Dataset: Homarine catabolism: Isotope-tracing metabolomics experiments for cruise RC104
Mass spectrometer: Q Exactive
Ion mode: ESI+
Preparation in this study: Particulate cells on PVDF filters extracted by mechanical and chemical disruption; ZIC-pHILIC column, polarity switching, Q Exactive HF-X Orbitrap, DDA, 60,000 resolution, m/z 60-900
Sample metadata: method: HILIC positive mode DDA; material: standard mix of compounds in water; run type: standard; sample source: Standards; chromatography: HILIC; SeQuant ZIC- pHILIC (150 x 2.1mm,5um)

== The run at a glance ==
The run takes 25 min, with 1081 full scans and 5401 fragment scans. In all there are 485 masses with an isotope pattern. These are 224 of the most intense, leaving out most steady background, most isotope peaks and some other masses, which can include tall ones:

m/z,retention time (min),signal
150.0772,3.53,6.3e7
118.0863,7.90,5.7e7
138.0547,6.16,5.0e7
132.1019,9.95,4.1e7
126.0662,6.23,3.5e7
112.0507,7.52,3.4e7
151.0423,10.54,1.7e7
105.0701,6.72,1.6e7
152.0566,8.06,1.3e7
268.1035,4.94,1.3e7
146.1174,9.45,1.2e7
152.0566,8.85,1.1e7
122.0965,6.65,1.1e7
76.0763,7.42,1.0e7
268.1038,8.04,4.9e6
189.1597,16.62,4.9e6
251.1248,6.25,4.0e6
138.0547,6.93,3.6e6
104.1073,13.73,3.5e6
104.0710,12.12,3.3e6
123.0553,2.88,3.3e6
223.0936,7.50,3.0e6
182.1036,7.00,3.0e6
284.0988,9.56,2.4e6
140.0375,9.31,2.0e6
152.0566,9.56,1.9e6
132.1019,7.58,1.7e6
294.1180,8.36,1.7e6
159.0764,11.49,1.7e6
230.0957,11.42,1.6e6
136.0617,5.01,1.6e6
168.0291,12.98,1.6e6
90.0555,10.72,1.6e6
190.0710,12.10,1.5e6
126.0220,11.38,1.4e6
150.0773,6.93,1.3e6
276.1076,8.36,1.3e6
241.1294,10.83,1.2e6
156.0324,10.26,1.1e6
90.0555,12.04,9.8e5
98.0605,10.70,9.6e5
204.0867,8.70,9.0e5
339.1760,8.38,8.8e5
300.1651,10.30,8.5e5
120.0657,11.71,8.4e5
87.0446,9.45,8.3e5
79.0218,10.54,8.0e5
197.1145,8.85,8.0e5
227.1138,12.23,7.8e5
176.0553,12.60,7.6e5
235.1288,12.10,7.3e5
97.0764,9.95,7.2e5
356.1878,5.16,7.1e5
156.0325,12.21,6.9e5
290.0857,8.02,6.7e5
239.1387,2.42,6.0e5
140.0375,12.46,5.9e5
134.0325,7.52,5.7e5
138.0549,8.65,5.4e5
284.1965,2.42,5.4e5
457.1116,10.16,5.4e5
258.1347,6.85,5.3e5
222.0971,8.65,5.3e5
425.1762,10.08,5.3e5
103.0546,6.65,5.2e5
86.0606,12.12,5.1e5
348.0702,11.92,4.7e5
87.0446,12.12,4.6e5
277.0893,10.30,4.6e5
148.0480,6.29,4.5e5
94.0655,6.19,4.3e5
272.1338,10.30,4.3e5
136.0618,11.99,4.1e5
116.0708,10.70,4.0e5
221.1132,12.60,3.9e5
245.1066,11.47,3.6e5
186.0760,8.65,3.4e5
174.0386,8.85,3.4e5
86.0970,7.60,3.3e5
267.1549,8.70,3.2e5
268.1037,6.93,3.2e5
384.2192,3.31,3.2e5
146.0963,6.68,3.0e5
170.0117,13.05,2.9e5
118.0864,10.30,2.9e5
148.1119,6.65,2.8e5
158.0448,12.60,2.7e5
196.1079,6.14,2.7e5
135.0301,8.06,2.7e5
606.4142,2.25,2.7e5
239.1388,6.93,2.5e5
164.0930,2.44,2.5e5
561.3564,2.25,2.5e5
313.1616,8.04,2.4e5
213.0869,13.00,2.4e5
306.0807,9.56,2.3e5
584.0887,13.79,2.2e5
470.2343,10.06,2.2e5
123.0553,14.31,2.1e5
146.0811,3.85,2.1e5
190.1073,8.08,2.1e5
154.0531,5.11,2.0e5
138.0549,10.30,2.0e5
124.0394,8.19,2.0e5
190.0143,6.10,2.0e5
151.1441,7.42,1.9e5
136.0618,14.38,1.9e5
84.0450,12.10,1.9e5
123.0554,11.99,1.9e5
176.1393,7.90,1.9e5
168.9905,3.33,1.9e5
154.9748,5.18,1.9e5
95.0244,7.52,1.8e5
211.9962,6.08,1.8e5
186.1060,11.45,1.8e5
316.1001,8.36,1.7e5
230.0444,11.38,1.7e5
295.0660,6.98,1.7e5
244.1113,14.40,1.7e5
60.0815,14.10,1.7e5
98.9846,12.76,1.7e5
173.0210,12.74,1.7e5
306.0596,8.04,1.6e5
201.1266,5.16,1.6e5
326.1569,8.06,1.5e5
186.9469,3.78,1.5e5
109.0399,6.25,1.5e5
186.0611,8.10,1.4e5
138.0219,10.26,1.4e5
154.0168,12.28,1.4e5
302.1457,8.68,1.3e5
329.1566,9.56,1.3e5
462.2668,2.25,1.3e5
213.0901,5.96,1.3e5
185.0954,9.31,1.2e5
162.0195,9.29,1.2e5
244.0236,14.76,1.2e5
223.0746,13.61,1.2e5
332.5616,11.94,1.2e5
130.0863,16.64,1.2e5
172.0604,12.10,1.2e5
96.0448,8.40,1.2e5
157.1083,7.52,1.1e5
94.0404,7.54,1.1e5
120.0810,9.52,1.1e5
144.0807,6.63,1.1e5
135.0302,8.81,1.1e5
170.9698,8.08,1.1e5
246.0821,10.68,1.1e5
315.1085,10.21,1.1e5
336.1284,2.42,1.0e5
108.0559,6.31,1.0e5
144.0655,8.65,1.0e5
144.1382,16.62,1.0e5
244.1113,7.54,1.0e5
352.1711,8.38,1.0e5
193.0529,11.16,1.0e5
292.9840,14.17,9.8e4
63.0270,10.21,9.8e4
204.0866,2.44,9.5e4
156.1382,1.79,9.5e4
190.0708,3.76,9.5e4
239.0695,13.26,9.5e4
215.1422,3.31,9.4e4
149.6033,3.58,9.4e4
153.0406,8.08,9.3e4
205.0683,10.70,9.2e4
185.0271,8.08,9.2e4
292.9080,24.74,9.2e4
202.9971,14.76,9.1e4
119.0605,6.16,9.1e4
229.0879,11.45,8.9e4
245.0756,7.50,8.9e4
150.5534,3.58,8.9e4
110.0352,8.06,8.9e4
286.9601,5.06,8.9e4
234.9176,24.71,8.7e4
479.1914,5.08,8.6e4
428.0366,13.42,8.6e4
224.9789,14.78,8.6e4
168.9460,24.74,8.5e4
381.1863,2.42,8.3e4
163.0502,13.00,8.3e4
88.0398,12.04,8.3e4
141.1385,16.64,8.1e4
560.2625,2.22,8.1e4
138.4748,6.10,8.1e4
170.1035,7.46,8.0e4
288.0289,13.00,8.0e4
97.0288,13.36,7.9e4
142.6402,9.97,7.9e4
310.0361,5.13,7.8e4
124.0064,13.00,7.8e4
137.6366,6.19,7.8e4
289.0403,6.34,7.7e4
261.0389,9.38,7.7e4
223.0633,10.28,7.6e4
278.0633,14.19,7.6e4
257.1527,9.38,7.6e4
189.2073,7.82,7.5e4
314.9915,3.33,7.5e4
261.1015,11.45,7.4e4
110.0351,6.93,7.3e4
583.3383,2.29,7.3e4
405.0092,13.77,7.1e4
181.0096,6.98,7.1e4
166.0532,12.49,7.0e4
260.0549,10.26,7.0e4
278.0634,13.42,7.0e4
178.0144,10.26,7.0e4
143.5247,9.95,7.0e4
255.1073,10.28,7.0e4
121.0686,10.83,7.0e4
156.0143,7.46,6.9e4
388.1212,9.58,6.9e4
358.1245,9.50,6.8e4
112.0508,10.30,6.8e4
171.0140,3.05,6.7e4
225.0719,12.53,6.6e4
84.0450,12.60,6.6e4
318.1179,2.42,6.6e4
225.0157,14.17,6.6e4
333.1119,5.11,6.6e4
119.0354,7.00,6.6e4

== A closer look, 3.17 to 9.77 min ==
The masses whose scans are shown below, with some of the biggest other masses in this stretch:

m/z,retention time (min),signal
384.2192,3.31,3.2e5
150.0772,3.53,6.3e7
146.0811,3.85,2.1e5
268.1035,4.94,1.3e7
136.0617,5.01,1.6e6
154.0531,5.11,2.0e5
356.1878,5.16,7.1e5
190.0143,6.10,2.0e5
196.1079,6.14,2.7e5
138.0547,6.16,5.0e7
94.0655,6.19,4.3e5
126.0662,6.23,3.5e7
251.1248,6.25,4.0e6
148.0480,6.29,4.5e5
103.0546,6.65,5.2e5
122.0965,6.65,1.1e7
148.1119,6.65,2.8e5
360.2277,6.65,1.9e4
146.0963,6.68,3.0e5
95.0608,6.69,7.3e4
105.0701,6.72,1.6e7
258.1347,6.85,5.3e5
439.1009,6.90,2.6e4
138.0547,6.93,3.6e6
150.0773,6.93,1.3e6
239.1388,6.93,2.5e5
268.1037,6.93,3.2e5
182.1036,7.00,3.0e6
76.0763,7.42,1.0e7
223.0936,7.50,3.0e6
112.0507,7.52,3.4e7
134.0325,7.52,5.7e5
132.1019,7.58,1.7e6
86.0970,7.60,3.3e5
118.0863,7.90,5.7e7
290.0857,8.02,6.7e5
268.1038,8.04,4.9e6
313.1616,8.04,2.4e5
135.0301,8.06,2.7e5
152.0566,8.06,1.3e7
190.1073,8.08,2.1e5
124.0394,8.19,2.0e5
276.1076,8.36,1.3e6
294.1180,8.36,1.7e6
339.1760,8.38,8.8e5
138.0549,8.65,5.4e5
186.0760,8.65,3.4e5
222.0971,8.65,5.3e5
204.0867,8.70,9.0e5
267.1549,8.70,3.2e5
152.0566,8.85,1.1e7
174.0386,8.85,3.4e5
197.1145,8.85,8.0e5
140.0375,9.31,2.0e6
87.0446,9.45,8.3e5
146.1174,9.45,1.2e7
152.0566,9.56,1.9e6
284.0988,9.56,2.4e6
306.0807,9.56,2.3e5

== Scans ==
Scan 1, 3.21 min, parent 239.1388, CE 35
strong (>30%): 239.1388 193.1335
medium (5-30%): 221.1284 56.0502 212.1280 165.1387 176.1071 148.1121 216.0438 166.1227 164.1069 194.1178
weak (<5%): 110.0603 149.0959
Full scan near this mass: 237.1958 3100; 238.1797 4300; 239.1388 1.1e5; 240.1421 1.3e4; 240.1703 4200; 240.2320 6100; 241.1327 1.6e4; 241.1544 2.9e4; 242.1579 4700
Composition C12H19N2O3+; not identified further. Class: Carboxylic acids and derivatives.
Fragment ions:
- 56.0502 C3H6N+ loss of C9H13NO3
- 110.0603 C6H8NO+ loss of C6H11NO2
- 148.1121 C10H14N+ loss of C2H5NO3
- 164.1069 C10H14NO+ loss of C2H5NO2
- 165.1387 C10H17N2+ loss of C2H2O3
- 166.1227 C10H16NO+ loss of C2H3NO2
- 176.1071 C11H14NO+ loss of CH5NO2
- 193.1335 C11H17N2O+ loss of CH2O2
- 194.1178 C11H16NO2+ loss of CH3NO
- 212.1280 C11H18NO3+ loss of HCN
- 221.1284 C12H17N2O2+ loss of H2O
- 239.1388 C12H19N2O3+ (precursor)

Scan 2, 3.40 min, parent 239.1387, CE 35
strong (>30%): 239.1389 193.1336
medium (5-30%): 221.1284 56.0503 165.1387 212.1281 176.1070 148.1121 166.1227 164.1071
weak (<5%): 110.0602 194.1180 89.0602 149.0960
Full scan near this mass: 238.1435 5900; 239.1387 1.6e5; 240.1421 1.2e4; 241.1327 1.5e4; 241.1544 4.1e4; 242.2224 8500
Composition C12H19N2O3+; not identified further. Class: Carboxylic acids and derivatives.
Fragment ions:
- 56.0503 C3H6N+ loss of C9H13NO3
- 110.0602 C6H8NO+ loss of C6H11NO2
- 148.1121 C10H14N+ loss of C2H5NO3
- 164.1071 C10H14NO+ loss of C2H5NO2
- 165.1387 C10H17N2+ loss of C2H2O3
- 166.1227 C10H16NO+ loss of C2H3NO2
- 176.1070 C11H14NO+ loss of CH5NO2
- 193.1336 C11H17N2O+ loss of CH2O2
- 194.1180 C11H16NO2+ loss of CH3NO
- 212.1281 C11H18NO3+ loss of HCN
- 221.1284 C12H17N2O2+ loss of H2O
- 239.1389 C12H19N2O3+ (precursor)

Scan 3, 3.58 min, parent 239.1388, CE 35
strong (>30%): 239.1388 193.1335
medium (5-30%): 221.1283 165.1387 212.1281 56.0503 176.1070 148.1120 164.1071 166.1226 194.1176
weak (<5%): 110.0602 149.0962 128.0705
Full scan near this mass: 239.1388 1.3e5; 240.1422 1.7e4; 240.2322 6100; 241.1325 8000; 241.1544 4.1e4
Composition C12H19N2O3+; not identified further. Class: Carboxylic acids and derivatives.
Fragment ions:
- 56.0503 C3H6N+ loss of C9H13NO3
- 110.0602 C6H8NO+ loss of C6H11NO2
- 148.1120 C10H14N+ loss of C2H5NO3
- 164.1071 C10H14NO+ loss of C2H5NO2
- 165.1387 C10H17N2+ loss of C2H2O3
- 166.1226 C10H16NO+ loss of C2H3NO2
- 176.1070 C11H14NO+ loss of CH5NO2
- 193.1335 C11H17N2O+ loss of CH2O2
- 194.1176 C11H16NO2+ loss of CH3NO
- 212.1281 C11H18NO3+ loss of HCN
- 221.1283 C12H17N2O2+ loss of H2O
- 239.1388 C12H19N2O3+ (precursor)

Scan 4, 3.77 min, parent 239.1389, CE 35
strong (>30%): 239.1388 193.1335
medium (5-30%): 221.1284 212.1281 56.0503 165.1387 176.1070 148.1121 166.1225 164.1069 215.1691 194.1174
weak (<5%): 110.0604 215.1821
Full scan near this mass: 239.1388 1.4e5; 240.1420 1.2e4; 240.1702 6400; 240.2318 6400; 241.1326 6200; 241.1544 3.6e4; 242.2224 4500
Composition C12H19N2O3+; not identified further. Class: Carboxylic acids and derivatives.
Fragment ions:
- 56.0503 C3H6N+ loss of C9H13NO3
- 110.0604 C6H8NO+ loss of C6H11NO2
- 148.1121 C10H14N+ loss of C2H5NO3
- 164.1069 C10H14NO+ loss of C2H5NO2
- 165.1387 C10H17N2+ loss of C2H2O3
- 166.1225 C10H16NO+ loss of C2H3NO2
- 176.1070 C11H14NO+ loss of CH5NO2
- 193.1335 C11H17N2O+ loss of CH2O2
- 194.1174 C11H16NO2+ loss of CH3NO
- 212.1281 C11H18NO3+ loss of HCN
- 221.1284 C12H17N2O2+ loss of H2O
- 239.1388 C12H19N2O3+ (precursor)

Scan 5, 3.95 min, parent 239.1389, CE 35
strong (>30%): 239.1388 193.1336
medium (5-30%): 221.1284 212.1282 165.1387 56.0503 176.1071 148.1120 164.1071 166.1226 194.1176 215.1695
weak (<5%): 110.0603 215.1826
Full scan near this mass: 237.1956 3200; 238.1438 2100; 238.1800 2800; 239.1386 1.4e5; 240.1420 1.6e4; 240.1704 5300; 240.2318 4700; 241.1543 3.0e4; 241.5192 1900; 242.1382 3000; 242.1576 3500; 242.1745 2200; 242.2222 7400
Composition C12H19N2O3+; not identified further. Class: Carboxylic acids and derivatives.
Fragment ions:
- 56.0503 C3H6N+ loss of C9H13NO3
- 110.0603 C6H8NO+ loss of C6H11NO2
- 148.1120 C10H14N+ loss of C2H5NO3
- 164.1071 C10H14NO+ loss of C2H5NO2
- 165.1387 C10H17N2+ loss of C2H2O3
- 166.1226 C10H16NO+ loss of C2H3NO2
- 176.1071 C11H14NO+ loss of CH5NO2
- 193.1336 C11H17N2O+ loss of CH2O2
- 194.1176 C11H16NO2+ loss of CH3NO
- 212.1282 C11H18NO3+ loss of HCN
- 221.1284 C12H17N2O2+ loss of H2O
- 239.1388 C12H19N2O3+ (precursor)

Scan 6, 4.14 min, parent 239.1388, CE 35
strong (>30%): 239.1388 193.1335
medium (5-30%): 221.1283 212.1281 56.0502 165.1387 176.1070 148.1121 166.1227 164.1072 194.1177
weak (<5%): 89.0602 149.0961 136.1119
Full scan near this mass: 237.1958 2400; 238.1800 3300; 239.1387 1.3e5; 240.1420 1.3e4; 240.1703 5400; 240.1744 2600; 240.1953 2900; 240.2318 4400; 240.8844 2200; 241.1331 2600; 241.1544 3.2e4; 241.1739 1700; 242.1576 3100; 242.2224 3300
Composition C12H19N2O3+; not identified further. Class: Carboxylic acids and derivatives.
Fragment ions:
- 56.0502 C3H6N+ loss of C9H13NO3
- 148.1121 C10H14N+ loss of C2H5NO3
- 164.1072 C10H14NO+ loss of C2H5NO2
- 165.1387 C10H17N2+ loss of C2H2O3
- 166.1227 C10H16NO+ loss of C2H3NO2
- 176.1070 C11H14NO+ loss of CH5NO2
- 193.1335 C11H17N2O+ loss of CH2O2
- 194.1177 C11H16NO2+ loss of CH3NO
- 212.1281 C11H18NO3+ loss of HCN
- 221.1283 C12H17N2O2+ loss of H2O
- 239.1388 C12H19N2O3+ (precursor)

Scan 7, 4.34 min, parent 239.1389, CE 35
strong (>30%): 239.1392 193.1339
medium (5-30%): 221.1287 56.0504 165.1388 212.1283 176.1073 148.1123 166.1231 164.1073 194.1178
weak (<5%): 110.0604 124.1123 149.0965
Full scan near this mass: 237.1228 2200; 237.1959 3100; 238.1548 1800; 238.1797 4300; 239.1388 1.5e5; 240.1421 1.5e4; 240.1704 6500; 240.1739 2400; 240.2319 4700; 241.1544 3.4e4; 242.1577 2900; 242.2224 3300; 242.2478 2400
Composition C12H19N2O3+; not identified further. Class: Carboxylic acids and derivatives.
Fragment ions:
- 56.0504 C3H6N+ loss of C9H13NO3
- 148.1123 C10H14N+ loss of C2H5NO3
- 164.1073 C10H14NO+ loss of C2H5NO2
- 165.1388 C10H17N2+ loss of C2H2O3
- 166.1231 C10H16NO+ loss of C2H3NO2
- 176.1073 C11H14NO+ loss of CH5NO2
- 193.1339 C11H17N2O+ loss of CH2O2
- 194.1178 C11H16NO2+ loss of CH3NO
- 212.1283 C11H18NO3+ loss of HCN
- 221.1287 C12H17N2O2+ loss of H2O
- 239.1392 C12H19N2O3+ (precursor)

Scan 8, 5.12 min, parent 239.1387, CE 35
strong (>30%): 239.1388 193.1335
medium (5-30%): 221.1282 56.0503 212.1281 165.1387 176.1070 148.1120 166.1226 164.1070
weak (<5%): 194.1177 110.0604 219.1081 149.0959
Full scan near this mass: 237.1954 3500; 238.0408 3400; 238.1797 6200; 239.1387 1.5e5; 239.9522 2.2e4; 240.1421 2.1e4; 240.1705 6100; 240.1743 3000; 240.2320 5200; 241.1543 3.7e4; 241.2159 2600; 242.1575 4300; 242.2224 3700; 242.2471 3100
Composition C12H19N2O3+; not identified further. Class: Carboxylic acids and derivatives.
Fragment ions:
- 56.0503 C3H6N+ loss of C9H13NO3
- 110.0604 C6H8NO+ loss of C6H11NO2
- 148.1120 C10H14N+ loss of C2H5NO3
- 164.1070 C10H14NO+ loss of C2H5NO2
- 165.1387 C10H17N2+ loss of C2H2O3
- 166.1226 C10H16NO+ loss of C2H3NO2
- 176.1070 C11H14NO+ loss of CH5NO2
- 193.1335 C11H17N2O+ loss of CH2O2
- 194.1177 C11H16NO2+ loss of CH3NO
- 212.1281 C11H18NO3+ loss of HCN
- 221.1282 C12H17N2O2+ loss of H2O
- 239.1388 C12H19N2O3+ (precursor)

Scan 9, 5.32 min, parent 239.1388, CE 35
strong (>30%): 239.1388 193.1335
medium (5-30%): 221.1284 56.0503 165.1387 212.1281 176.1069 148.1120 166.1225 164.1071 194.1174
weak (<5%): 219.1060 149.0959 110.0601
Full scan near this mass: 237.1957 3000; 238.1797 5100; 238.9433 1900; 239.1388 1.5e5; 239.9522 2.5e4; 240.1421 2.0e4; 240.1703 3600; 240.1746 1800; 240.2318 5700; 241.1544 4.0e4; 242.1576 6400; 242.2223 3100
Composition C12H19N2O3+; not identified further. Class: Carboxylic acids and derivatives.
Fragment ions:
- 56.0503 C3H6N+ loss of C9H13NO3
- 110.0601 C6H8NO+ loss of C6H11NO2
- 148.1120 C10H14N+ loss of C2H5NO3
- 149.0959 C10H13O+ loss of C2H6N2O2
- 164.1071 C10H14NO+ loss of C2H5NO2
- 165.1387 C10H17N2+ loss of C2H2O3
- 166.1225 C10H16NO+ loss of C2H3NO2
- 176.1069 C11H14NO+ loss of CH5NO2
- 193.1335 C11H17N2O+ loss of CH2O2
- 194.1174 C11H16NO2+ loss of CH3NO
- 212.1281 C11H18NO3+ loss of HCN
- 221.1284 C12H17N2O2+ loss of H2O
- 239.1388 C12H19N2O3+ (precursor)

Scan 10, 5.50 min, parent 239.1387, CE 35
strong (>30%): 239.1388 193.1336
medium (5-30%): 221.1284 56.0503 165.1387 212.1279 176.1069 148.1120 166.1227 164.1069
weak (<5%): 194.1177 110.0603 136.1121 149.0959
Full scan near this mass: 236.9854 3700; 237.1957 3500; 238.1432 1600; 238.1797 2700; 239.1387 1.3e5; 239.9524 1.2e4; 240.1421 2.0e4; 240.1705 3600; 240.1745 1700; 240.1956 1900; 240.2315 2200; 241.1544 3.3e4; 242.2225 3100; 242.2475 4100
Composition C12H19N2O3+; not identified further. Class: Carboxylic acids and derivatives.
Fragment ions:
- 56.0503 C3H6N+ loss of C9H13NO3
- 110.0603 C6H8NO+ loss of C6H11NO2
- 148.1120 C10H14N+ loss of C2H5NO3
- 164.1069 C10H14NO+ loss of C2H5NO2
- 165.1387 C10H17N2+ loss of C2H2O3
- 166.1227 C10H16NO+ loss of C2H3NO2
- 176.1069 C11H14NO+ loss of CH5NO2
- 193.1336 C11H17N2O+ loss of CH2O2
- 194.1177 C11H16NO2+ loss of CH3NO
- 212.1279 C11H18NO3+ loss of HCN
- 221.1284 C12H17N2O2+ loss of H2O
- 239.1388 C12H19N2O3+ (precursor)

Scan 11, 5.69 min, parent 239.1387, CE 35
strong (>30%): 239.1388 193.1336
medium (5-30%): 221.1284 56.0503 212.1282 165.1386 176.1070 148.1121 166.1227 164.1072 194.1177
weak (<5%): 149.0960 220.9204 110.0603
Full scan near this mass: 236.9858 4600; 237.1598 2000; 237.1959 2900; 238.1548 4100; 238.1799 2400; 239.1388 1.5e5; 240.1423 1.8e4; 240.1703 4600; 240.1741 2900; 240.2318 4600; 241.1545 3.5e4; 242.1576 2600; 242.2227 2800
Composition C12H19N2O3+; not identified further. Class: Carboxylic acids and derivatives.
Fragment ions:
- 56.0503 C3H6N+ loss of C9H13NO3
- 148.1121 C10H14N+ loss of C2H5NO3
- 164.1072 C10H14NO+ loss of C2H5NO2
- 165.1386 C10H17N2+ loss of C2H2O3
- 166.1227 C10H16NO+ loss of C2H3NO2
- 176.1070 C11H14NO+ loss of CH5NO2
- 193.1336 C11H17N2O+ loss of CH2O2
- 194.1177 C11H16NO2+ loss of CH3NO
- 212.1282 C11H18NO3+ loss of HCN
- 221.1284 C12H17N2O2+ loss of H2O
- 239.1388 C12H19N2O3+ (precursor)

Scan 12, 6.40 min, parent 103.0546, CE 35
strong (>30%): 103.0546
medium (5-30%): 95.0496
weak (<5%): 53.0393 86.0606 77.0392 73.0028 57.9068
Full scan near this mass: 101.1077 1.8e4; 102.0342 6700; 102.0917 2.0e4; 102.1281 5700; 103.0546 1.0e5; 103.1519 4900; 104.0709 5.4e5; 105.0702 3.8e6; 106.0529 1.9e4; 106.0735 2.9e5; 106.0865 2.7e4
Composition C8H7+; not identified further.

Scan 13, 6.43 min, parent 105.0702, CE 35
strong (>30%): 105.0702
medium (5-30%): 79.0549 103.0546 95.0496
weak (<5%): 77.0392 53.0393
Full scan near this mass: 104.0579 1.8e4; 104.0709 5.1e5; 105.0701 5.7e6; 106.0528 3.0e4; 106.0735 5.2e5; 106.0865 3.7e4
Composition C8H9+; not identified further.

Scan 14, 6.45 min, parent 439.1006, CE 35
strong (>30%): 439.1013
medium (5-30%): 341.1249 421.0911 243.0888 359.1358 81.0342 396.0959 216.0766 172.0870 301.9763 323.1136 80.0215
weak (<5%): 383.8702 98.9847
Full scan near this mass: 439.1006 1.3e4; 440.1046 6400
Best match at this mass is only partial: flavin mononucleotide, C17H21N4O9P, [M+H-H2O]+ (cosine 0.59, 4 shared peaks). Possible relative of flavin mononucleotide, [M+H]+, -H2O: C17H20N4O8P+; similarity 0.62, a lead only. No confident formula. Mass differences fit H2O to 421.0911, HNCO to 396.0959, HPO3 to 359.1358, H3PO4 to 341.1249. Low-mass fragments fit 172.0870 C10H10N3+.

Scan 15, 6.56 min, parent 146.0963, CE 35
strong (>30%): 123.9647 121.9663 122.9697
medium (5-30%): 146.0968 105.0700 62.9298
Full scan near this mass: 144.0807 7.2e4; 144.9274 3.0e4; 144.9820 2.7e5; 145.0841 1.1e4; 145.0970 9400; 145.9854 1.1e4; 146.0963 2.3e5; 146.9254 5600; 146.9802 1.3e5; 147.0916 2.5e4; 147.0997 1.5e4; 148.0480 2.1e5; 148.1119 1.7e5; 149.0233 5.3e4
Composition C10H12N+; not identified further. Another ion of the same compound would help confirm this. Some main peaks are unassigned, so the spectrum may be mixed.

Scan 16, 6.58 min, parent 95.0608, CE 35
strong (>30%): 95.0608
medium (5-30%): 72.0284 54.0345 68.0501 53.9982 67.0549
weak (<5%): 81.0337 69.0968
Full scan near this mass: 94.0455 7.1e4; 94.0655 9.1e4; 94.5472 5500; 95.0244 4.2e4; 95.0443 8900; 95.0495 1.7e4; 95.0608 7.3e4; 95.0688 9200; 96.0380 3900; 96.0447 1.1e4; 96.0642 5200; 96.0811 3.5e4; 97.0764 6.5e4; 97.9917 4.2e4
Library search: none. No confident formula. Mass differences fit HCN to 68.0501. Low-mass fragments fit 68.0501 C4H6N+, 67.0549 C5H7+. The spectrum may be mixed.

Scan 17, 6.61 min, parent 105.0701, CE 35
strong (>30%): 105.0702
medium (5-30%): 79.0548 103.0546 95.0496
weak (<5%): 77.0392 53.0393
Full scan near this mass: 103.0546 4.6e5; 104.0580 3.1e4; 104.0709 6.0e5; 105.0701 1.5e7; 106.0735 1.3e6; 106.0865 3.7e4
Composition C8H9+; not identified further.

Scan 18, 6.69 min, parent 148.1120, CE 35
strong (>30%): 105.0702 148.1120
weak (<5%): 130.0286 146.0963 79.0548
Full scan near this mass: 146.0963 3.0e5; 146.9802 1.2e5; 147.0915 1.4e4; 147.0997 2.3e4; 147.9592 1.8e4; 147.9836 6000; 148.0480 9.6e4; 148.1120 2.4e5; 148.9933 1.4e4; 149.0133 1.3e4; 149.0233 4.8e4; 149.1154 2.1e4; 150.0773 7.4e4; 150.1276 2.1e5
Composition C10H14N+; not identified further. Class: Benzene and substituted derivatives.
Fragment ions:
- 105.0702 C8H9+ loss of C2H5N
- 148.1120 C10H14N+ (precursor)

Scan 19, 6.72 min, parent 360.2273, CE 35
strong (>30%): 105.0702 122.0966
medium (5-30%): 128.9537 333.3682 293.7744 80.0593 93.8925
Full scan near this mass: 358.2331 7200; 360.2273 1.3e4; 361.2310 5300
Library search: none. Ranked ion formulas (unconfirmed): C20H30N3O3+ 0.10. Low-mass fragments fit 122.0966 C8H12N+, 105.0702 C8H9+.

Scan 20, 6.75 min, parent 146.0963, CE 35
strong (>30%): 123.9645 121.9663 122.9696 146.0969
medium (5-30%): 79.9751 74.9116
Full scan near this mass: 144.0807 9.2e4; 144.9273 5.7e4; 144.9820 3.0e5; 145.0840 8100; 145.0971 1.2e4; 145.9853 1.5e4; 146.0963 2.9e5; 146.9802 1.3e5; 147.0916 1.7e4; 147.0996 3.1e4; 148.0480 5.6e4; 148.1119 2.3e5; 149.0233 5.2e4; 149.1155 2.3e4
Composition C10H12N+; not identified further. Another ion of the same compound would help confirm this. Some main peaks are unassigned, so the spectrum may be mixed.

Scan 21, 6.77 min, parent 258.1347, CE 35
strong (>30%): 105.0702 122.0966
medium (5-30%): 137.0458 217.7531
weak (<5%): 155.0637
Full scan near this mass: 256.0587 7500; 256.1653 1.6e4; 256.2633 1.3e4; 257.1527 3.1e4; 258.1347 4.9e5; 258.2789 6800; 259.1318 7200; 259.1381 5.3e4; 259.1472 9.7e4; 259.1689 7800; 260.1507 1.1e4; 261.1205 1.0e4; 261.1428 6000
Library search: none. Ranked ion formulas (unconfirmed): C13H16N5O+ 0.87. Top candidate: [M+H]+ of C13H15N5O. Under C13H16N5O+: assigned ions: 137.0458 C5H5N4O+, 122.0966 C8H12N+, 105.0702 C8H9+.

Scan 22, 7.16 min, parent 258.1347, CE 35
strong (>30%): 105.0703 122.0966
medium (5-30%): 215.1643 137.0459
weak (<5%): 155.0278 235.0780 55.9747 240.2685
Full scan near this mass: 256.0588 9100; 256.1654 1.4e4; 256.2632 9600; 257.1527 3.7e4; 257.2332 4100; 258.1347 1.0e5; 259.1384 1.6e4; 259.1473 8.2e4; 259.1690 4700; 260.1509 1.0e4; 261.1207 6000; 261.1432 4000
C13H16N5O+ fits the precursor's mass; [M+H]+ of C13H15N5O. Structure not assigned.
Fragment ions:
- 105.0703 C8H9+ loss of C5H7N5O
- 122.0966 C8H12N+ loss of C5H4N4O
- 137.0459 C5H5N4O+ loss of C8H11N

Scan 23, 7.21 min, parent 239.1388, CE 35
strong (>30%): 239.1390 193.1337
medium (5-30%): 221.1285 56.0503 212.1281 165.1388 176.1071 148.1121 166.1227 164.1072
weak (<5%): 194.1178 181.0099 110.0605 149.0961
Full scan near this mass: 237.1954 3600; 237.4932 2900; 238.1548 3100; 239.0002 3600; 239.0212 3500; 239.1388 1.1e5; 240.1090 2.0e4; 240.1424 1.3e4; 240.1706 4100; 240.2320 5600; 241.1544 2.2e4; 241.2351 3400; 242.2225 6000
Composition C12H19N2O3+; not identified further. Class: Carboxylic acids and derivatives.
Fragment ions:
- 56.0503 C3H6N+ loss of C9H13NO3
- 110.0605 C6H8NO+ loss of C6H11NO2
- 148.1121 C10H14N+ loss of C2H5NO3
- 164.1072 C10H14NO+ loss of C2H5NO2
- 165.1388 C10H17N2+ loss of C2H2O3
- 166.1227 C10H16NO+ loss of C2H3NO2
- 176.1071 C11H14NO+ loss of CH5NO2
- 193.1337 C11H17N2O+ loss of CH2O2
- 194.1178 C11H16NO2+ loss of CH3NO
- 212.1281 C11H18NO3+ loss of HCN
- 221.1285 C12H17N2O2+ loss of H2O
- 239.1390 C12H19N2O3+ (precursor)

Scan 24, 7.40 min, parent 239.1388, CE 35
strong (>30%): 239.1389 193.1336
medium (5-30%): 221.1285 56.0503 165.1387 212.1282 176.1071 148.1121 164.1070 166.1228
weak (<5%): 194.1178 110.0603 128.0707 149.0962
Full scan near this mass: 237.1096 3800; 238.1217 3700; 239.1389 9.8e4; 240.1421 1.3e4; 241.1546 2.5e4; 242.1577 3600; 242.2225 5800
Composition C12H19N2O3+; not identified further. Class: Carboxylic acids and derivatives.
Fragment ions:
- 56.0503 C3H6N+ loss of C9H13NO3
- 110.0603 C6H8NO+ loss of C6H11NO2
- 148.1121 C10H14N+ loss of C2H5NO3
- 164.1070 C10H14NO+ loss of C2H5NO2
- 165.1387 C10H17N2+ loss of C2H2O3
- 166.1228 C10H16NO+ loss of C2H3NO2
- 176.1071 C11H14NO+ loss of CH5NO2
- 193.1336 C11H17N2O+ loss of CH2O2
- 194.1178 C11H16NO2+ loss of CH3NO
- 212.1282 C11H18NO3+ loss of HCN
- 221.1285 C12H17N2O2+ loss of H2O
- 239.1389 C12H19N2O3+ (precursor)

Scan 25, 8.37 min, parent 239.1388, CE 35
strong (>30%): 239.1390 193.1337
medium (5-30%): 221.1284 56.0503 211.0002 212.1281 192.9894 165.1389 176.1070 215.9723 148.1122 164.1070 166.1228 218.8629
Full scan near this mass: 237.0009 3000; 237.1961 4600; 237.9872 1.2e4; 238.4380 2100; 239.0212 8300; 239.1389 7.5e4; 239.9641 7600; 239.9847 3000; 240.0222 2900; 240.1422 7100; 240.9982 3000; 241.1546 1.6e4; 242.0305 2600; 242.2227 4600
Composition C12H19N2O3+; not identified further.
Fragment ions:
- 56.0503 C3H6N+ loss of C9H13NO3
- 148.1122 C10H14N+ loss of C2H5NO3
- 164.1070 C10H14NO+ loss of C2H5NO2
- 165.1389 C10H17N2+ loss of C2H2O3
- 166.1228 C10H16NO+ loss of C2H3NO2
- 176.1070 C11H14NO+ loss of CH5NO2
- 193.1337 C11H17N2O+ loss of CH2O2
- 212.1281 C11H18NO3+ loss of HCN
- 221.1284 C12H17N2O2+ loss of H2O
- 239.1390 C12H19N2O3+ (precursor)

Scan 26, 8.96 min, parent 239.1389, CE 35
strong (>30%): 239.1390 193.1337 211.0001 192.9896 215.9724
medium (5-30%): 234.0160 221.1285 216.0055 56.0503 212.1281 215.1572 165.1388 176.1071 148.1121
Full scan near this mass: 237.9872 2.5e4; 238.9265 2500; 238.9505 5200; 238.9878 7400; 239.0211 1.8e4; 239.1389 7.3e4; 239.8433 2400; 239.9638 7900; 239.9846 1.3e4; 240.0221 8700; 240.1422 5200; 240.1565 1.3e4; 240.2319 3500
Tentative composition C12H19N2O3+.

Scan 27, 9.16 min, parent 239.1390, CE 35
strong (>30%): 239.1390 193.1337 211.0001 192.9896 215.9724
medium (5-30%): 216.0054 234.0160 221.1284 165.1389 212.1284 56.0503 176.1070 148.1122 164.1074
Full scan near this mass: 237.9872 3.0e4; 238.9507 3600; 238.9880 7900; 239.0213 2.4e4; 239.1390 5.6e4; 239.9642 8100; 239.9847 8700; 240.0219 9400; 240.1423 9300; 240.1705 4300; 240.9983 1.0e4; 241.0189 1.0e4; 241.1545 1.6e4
Tentative composition C12H19N2O3+.

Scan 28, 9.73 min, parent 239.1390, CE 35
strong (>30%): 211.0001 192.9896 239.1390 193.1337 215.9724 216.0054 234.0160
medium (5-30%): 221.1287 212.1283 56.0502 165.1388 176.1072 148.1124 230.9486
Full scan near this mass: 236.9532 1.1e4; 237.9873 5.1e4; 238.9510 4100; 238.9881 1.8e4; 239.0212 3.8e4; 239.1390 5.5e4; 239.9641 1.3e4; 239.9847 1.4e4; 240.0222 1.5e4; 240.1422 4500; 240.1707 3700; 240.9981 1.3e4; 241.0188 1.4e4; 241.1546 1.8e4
Composition C12H19N2O3+; not identified further. A better scan would help confirm this. Some main peaks are unassigned, so the spectrum may be mixed. The spectrum may be mixed.

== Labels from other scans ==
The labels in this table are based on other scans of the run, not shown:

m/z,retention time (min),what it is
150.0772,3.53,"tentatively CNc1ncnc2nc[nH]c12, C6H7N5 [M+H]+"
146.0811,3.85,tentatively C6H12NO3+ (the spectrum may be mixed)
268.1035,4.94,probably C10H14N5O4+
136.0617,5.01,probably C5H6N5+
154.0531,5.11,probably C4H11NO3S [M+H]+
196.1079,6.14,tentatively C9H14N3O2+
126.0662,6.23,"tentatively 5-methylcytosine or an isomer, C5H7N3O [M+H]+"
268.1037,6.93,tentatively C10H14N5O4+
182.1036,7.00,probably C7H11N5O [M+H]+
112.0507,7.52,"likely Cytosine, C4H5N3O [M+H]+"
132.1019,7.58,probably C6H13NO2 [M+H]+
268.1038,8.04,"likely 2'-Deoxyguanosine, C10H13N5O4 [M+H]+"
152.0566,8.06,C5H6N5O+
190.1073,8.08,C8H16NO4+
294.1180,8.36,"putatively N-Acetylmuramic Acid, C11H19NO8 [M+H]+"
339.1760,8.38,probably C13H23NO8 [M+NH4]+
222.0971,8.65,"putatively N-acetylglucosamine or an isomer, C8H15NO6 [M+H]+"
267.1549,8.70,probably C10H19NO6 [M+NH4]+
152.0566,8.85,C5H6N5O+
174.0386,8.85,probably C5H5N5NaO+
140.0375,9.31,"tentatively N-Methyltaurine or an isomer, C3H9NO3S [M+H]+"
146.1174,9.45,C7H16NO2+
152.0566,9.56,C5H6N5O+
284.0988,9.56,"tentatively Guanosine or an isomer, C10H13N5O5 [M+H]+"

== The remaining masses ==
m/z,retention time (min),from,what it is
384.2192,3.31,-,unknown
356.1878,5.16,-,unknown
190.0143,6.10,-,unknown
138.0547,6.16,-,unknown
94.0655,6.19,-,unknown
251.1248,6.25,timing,probably [2M+H]+ of the molecule that gives 126.0662 (tentatively 5-methylcytosine or an isomer)
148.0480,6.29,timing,probably [M+Na]+ of the molecule that gives 126.0662 (tentatively 5-methylcytosine or an isomer)
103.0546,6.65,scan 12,probably C8H7+
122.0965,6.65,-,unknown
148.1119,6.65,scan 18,C10H14N+
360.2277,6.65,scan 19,unknown
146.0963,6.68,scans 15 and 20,probably C10H12N+ (the spectrum may be mixed)
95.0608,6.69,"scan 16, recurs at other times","unknown (perhaps background, or a peak's tail)"
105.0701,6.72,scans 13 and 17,probably C8H9+
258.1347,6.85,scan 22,probably C13H15N5O [M+H]+
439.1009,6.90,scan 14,unknown
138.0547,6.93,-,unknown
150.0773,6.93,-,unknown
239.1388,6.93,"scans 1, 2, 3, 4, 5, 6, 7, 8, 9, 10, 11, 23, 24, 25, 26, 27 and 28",C12H19N2O3+
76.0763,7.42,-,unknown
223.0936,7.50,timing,probably [2M+H]+ of the molecule that gives 112.0507 (likely Cytosine)
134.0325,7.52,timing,probably [M+Na]+ of the molecule that gives 112.0507 (likely Cytosine)
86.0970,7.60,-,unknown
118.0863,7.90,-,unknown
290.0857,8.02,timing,probably [M+Na]+ of the molecule that gives 268.1038 (likely 2'-Deoxyguanosine)
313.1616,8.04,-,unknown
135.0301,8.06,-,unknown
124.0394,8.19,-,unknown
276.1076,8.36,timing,probably [M+H-H2O]+ of the molecule that gives 294.1180 (putatively N-Acetylmuramic Acid)
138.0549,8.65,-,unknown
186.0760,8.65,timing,probably [M+H-2H2O]+ of the molecule that gives 222.0971 (putatively N-acetylglucosamine or an isomer)
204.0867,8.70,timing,probably [M+H-H2O]+ of the molecule that gives 222.0971 (putatively N-acetylglucosamine or an isomer)
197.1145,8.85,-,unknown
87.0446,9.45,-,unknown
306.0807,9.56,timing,probably [M+Na]+ of the molecule that gives 284.0988 (tentatively Guanosine or an isomer)

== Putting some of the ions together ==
- At 6.23 min, 3 masses probably come from one molecule, tentatively 5-methylcytosine or an isomer (C5H7N3O): 126.0662 [M+H]+, 148.0480 [M+Na]+ and 251.1248 [2M+H]+.
- At 7.52 min, 3 masses probably come from one molecule, likely Cytosine (C4H5N3O): 112.0507 [M+H]+, 134.0325 [M+Na]+ and 223.0936 [2M+H]+.
- At 8.04 min, 2 masses probably come from one molecule, likely 2'-Deoxyguanosine (C10H13N5O4): 268.1038 [M+H]+ and 290.0857 [M+Na]+.
- At 8.36 min, 2 masses probably come from one molecule, putatively N-Acetylmuramic Acid (C11H19NO8): 294.1180 [M+H]+ and 276.1076 [M+H-H2O]+.
- At 8.65 min, 3 masses probably come from one molecule, putatively N-acetylglucosamine or an isomer (C8H15NO6): 222.0971 [M+H]+, 204.0867 [M+H-H2O]+ and 186.0760 [M+H-2H2O]+.
- At 9.56 min, 2 masses probably come from one molecule, tentatively Guanosine or an isomer (C10H13N5O5): 284.0988 [M+H]+ and 306.0807 [M+Na]+.